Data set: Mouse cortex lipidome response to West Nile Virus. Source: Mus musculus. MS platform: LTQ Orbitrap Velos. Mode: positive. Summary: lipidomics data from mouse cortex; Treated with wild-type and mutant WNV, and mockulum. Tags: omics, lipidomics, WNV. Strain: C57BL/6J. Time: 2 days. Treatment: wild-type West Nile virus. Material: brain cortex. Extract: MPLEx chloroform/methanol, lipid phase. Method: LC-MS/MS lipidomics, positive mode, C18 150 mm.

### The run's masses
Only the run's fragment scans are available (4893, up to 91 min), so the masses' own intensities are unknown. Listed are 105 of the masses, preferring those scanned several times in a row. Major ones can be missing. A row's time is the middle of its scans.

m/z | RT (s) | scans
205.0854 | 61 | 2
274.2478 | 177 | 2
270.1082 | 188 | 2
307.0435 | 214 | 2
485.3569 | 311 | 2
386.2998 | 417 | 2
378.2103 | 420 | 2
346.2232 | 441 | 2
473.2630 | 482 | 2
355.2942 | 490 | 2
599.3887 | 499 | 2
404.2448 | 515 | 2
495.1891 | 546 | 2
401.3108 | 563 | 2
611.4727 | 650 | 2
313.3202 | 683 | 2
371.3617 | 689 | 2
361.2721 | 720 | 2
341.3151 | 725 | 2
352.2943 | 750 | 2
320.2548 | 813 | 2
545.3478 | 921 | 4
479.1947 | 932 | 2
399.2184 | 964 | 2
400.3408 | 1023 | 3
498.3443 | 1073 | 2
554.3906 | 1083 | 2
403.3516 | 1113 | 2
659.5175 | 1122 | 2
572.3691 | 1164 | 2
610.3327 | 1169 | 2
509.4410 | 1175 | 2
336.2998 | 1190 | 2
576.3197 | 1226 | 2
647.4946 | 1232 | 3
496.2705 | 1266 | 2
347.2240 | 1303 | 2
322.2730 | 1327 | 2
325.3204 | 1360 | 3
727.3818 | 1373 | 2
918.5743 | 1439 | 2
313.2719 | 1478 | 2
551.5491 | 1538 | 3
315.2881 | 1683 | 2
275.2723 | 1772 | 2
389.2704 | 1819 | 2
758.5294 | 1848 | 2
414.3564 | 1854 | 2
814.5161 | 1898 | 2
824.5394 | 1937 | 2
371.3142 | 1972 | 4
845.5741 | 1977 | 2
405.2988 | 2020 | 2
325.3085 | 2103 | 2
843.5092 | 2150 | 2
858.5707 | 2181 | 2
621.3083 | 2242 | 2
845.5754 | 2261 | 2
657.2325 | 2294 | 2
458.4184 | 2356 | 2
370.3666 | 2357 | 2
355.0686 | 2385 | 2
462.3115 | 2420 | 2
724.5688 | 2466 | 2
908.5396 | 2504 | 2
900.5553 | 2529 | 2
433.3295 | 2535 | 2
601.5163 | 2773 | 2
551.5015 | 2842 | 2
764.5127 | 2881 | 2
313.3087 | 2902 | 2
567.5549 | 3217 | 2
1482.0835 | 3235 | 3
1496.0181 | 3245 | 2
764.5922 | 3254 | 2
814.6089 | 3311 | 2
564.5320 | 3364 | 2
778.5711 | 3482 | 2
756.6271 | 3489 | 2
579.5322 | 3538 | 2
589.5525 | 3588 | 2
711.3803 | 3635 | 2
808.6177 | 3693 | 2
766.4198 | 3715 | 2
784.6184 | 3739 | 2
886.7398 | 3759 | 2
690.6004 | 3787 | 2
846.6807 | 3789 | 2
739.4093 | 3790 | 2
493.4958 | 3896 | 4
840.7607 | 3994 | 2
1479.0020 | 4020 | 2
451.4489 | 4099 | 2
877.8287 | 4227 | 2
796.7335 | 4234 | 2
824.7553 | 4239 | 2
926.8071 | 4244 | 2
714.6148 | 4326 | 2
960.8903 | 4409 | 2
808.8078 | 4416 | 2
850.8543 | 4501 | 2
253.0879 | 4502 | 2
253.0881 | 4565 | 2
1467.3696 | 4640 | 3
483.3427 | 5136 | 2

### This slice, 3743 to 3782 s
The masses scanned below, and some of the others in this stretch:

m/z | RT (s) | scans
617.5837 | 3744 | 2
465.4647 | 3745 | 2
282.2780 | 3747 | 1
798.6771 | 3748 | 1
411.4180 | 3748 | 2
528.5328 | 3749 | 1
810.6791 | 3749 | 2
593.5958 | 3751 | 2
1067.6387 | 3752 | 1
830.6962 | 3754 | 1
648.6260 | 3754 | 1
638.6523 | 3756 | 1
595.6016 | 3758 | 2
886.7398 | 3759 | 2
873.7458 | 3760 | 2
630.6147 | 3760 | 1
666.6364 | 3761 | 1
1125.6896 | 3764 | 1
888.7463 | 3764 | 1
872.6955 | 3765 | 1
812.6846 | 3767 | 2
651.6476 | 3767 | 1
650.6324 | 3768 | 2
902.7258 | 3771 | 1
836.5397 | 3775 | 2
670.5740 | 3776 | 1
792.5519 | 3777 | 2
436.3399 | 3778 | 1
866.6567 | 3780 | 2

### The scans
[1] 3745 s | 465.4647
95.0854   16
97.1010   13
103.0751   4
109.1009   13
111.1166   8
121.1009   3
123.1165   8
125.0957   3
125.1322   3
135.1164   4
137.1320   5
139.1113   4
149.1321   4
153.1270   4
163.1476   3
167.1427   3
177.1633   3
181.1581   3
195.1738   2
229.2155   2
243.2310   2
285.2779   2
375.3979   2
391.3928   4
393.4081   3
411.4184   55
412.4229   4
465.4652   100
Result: Best ion formula, uncertain: C31H61O2+. Another ion of the same compound would help confirm this. Estimated probability 0.62.
Peak assignments: 465.4652: C31H61O2+ precursor | 411.4184: C27H55O2+ (loss of C4H6) | 393.4081: C27H53O+ (loss of C4H8O) | 391.3928: C27H51O+ (loss of C4H10O) | 195.1738: C13H23O+ | 181.1581: C12H21O+ | 177.1633: C13H21+ | 167.1427: C11H19O+ | 163.1476: C12H19+ | 153.1270: C10H17O+ | 149.1321: C11H17+ | 139.1113: C9H15O+ | 137.1320: C10H17+ | 135.1164: C10H15+ | 125.1322: C9H17+ | 125.0957: C8H13O+ | 123.1165: C9H15+ | 121.1009: C9H13+ | 111.1166: C8H15+ | 109.1009: C8H13+ | 103.0751: C5H11O2+ | 97.1010: C7H13+ | 95.0854: C7H11+

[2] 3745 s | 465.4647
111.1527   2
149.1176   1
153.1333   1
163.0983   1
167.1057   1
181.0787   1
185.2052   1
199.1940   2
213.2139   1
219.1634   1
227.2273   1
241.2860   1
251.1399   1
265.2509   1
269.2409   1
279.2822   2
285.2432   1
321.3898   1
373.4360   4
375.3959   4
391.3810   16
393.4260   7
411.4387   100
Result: Best ion formula, uncertain: C31H61O2+. Another ion of the same compound would help confirm this.

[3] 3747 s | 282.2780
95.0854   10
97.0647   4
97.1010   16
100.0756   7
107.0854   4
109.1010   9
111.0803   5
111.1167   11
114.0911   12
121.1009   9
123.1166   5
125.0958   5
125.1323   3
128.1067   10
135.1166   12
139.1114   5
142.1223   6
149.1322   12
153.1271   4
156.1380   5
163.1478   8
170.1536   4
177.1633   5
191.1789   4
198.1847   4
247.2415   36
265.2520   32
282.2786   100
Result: Tentatively the lipid FA 18:1 amide (C18H35NO, [M+H]+). Estimated probability 0.50.
Peak assignments: 282.2786: C18H36NO+ precursor | 265.2520: C18H33O+ (loss of NH3) | 247.2415: C18H31+ (loss of H2O + NH3) | 198.1847: C12H24NO+ (loss of C6H12) | 170.1536: C10H20NO+ | 156.1380: C9H18NO+ | 153.1271: C10H17O+ | 149.1322: C11H17+ | 142.1223: C8H16NO+ | 139.1114: C9H15O+ | 135.1166: C10H15+ | 128.1067: C7H14NO+ | 125.1323: C9H17+ | 125.0958: C8H13O+ | 123.1166: C9H15+ | 121.1009: C9H13+ | 114.0911: C6H12NO+ | 111.1167: C8H15+ | 111.0803: C7H11O+ | 109.1010: C8H13+ | 107.0854: C8H11+ | 100.0756: C5H10NO+ | 97.1010: C7H13+ | 97.0647: C6H9O+ | 95.0854: C7H11+

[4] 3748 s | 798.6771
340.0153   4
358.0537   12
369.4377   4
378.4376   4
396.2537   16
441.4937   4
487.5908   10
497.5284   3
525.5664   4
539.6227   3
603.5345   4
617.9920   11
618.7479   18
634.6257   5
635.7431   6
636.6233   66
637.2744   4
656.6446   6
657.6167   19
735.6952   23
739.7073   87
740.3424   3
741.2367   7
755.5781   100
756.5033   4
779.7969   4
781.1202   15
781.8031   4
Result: Ion formula C47H92NO8+; adduct and structure open. This scan alone may not settle the call. Some main peaks are unassigned, so the spectrum may be mixed.

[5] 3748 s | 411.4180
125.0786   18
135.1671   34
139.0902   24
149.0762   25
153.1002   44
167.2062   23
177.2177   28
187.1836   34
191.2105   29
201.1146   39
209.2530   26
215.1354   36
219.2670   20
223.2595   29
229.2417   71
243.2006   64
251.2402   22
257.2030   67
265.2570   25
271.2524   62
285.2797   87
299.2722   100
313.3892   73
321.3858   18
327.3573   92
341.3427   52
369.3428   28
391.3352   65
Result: Best ion formula, uncertain: C27H55O2+. This scan alone may not settle the call. Some main peaks are unassigned, so the spectrum may be mixed.

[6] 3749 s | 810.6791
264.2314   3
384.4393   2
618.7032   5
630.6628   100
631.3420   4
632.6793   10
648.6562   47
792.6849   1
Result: Best ion formula, uncertain: C48H92NO8+. This scan alone may not settle the call.

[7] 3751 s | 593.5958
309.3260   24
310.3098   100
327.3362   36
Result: [M+H]+ of C38H76N2O2; probably CCCCCCCCCCCCCCCCCC(=O)NCCNC(=O)CCCCCCCCCCCCCCCCC or a near isomer. Estimated probability 0.75. Likely class: Fatty Acyls.
Peak assignments: 327.3362: C20H43N2O+ | 310.3098: C20H40NO+ | 309.3260: C20H41N2+

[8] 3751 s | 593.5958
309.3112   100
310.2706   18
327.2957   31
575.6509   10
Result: Best ion formula, uncertain: C38H77N2O2+. This scan alone may not settle the call. Some main peaks are unassigned, so the spectrum may be mixed.

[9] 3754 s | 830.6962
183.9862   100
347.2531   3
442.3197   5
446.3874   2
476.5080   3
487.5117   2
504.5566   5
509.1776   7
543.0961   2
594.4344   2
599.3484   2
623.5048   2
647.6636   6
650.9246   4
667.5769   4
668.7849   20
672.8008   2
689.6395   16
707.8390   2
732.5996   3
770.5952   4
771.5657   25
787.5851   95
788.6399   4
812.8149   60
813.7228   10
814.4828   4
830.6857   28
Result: Best ion formula, uncertain: C48H97NO7P+. This scan alone may not settle the call. Some main peaks are unassigned, so the spectrum may be mixed.

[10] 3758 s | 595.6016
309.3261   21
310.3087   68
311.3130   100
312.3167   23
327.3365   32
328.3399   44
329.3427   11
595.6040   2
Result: Best ion formula, uncertain: C38H77N2O2+. What was isolated is the M+2 isotope of that ion.

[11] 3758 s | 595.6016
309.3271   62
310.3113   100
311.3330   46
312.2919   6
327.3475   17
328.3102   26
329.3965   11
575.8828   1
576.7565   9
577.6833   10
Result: Best ion formula, uncertain: C38H77N2O2+. What was isolated is the M+2 isotope of that ion. Estimated probability 0.82.

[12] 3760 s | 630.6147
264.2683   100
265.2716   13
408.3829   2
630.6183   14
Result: Likely formula C42H81NO3 ([M+H-H2O]+, ion C42H80NO2+). Estimated probability 0.84. Likely class: Sphingolipids.
Peak assignments: 630.6183: C42H80NO2+ precursor | 264.2683: C18H34N+

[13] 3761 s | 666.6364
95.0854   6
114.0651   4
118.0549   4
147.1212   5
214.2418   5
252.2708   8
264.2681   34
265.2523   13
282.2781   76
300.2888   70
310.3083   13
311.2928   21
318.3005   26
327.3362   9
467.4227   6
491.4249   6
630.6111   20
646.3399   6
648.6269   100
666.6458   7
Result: Tentatively the lipid Cer 42:1;O3 (C42H83NO4, [M+H]+). Estimated probability 0.57.
Peak assignments: 666.6458: C42H84NO4+ precursor | 648.6269: C42H82NO3+ (loss of H2O) | 318.3005: C18H40NO3+ | 311.2928: C20H39O2+ | 300.2888: C18H38NO2+ | 282.2781: C18H36NO+ | 265.2523: C18H33O+ | 264.2681: C18H34N+ | 95.0854: C7H11+

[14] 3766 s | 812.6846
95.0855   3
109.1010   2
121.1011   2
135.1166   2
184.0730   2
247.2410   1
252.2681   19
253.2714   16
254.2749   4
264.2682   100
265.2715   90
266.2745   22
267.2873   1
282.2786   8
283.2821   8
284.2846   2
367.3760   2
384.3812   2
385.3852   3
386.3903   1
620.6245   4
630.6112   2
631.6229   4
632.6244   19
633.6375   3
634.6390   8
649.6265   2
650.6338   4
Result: Tentatively the lipid HexCer 42:2;O2 (C48H91NO8, [M+H]+). What was isolated is the M+2 isotope of that ion. Estimated probability 0.61.

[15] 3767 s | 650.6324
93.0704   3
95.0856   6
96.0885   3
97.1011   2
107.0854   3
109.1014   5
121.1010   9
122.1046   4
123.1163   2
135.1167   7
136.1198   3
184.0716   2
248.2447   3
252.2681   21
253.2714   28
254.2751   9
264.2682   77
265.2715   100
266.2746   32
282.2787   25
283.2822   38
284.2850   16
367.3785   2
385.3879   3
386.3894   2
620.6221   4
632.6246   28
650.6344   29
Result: Best ion formula, uncertain: C42H82NO3+. What was isolated is the M+2 isotope of that ion.

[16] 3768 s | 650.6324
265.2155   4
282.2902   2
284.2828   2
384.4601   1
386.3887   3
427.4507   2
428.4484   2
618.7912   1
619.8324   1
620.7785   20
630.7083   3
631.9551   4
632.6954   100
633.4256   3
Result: Best ion formula, uncertain: C42H82NO3+. What was isolated is the M+2 isotope of that ion.

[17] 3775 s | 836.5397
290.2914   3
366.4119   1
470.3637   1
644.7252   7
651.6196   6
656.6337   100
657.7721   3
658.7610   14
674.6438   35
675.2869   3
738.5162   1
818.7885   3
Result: Best ion formula, uncertain: C46H79NO10P+. This scan alone may not settle the call. Some main peaks are unassigned, so the spectrum may be mixed.

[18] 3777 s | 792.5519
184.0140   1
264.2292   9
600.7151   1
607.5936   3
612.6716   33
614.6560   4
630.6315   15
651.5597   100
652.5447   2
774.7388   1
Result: Ion formula C45H79NO8P+; adduct and structure open. Estimated probability 0.95. Likely class: Glycerophospholipids. This scan alone may not settle the call.

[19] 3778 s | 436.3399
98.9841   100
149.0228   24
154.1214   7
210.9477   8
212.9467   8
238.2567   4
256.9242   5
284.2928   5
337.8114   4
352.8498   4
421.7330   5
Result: Best ion formula, uncertain: C26H46NO4+. This scan alone may not settle the call. Some main peaks are unassigned, so the spectrum may be mixed.

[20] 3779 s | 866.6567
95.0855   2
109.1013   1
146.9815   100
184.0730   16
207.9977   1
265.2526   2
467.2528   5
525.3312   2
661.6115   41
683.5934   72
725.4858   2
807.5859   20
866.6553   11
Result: Probably PC 40:1, C48H94NO8P, as [M+Na]+. This scan alone may not settle the call. Estimated probability 0.75.
Peak assignments: 866.6553: C48H94NNaO8P+ precursor | 807.5859: C45H85NaO8P+ (loss of C3H9N) | 146.9815: C2H5NaO4P+

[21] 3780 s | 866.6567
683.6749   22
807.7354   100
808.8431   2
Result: Best ion formula, uncertain: C48H94NNaO8P+. This scan alone may not settle the call. Some main peaks are unassigned, so the spectrum may be mixed.

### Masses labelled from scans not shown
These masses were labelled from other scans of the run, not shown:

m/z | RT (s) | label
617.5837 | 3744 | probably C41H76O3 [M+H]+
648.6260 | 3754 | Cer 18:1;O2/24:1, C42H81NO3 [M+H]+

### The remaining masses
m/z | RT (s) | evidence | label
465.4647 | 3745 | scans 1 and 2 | tentatively C31H61O2+
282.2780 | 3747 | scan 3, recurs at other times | tentatively FA 18:1 amide, C18H35NO [M+H]+, usually a lab contaminant (perhaps background, or a peak's tail)
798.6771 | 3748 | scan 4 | probably C47H92NO8+ (the spectrum may be mixed)
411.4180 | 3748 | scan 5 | tentatively C27H55O2+ (the spectrum may be mixed)
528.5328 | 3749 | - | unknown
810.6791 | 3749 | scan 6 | tentatively C48H92NO8+
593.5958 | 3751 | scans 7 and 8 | likely CCCCCCCCCCCCCCCCCC(=O)NCCNC(=O)CCCCCCCCCCCCCCCCC or an isomer, C38H76N2O2 [M+H]+, usually a lab contaminant
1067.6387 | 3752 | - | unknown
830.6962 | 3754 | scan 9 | tentatively C48H97NO7P+ (the spectrum may be mixed)
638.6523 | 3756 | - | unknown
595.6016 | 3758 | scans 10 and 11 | perhaps an isotope peak of C38H77N2O2+
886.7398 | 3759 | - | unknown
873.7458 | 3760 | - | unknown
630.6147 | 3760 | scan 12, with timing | probably [M+H-2H2O]+ of the molecule that gives 666.6364 (tentatively Cer 42:1;O3)
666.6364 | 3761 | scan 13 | tentatively Cer 42:1;O3, C42H83NO4 [M+H]+
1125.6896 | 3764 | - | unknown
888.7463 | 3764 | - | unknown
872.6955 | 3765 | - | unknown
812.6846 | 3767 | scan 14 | perhaps an isotope peak of C48H92NO8+
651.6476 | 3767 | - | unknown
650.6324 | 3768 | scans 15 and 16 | perhaps an isotope peak of C42H82NO3+
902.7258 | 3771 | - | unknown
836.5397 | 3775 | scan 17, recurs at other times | tentatively C46H79NO10P+ (the spectrum may be mixed) (perhaps background, or a peak's tail)
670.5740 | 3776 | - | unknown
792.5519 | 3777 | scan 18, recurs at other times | probably C45H79NO8P+ (perhaps background, or a peak's tail)
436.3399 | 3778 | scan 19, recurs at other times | tentatively C26H46NO4+ (the spectrum may be mixed) (perhaps background, or a peak's tail)
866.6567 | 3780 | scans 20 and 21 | likely PC 40:1, C48H94NO8P [M+Na]+

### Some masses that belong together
- At 3761 s, 2 masses probably come from one molecule, tentatively Cer 42:1;O3 (C42H83NO4): 666.6364 [M+H]+ and 630.6147 [M+H-2H2O]+.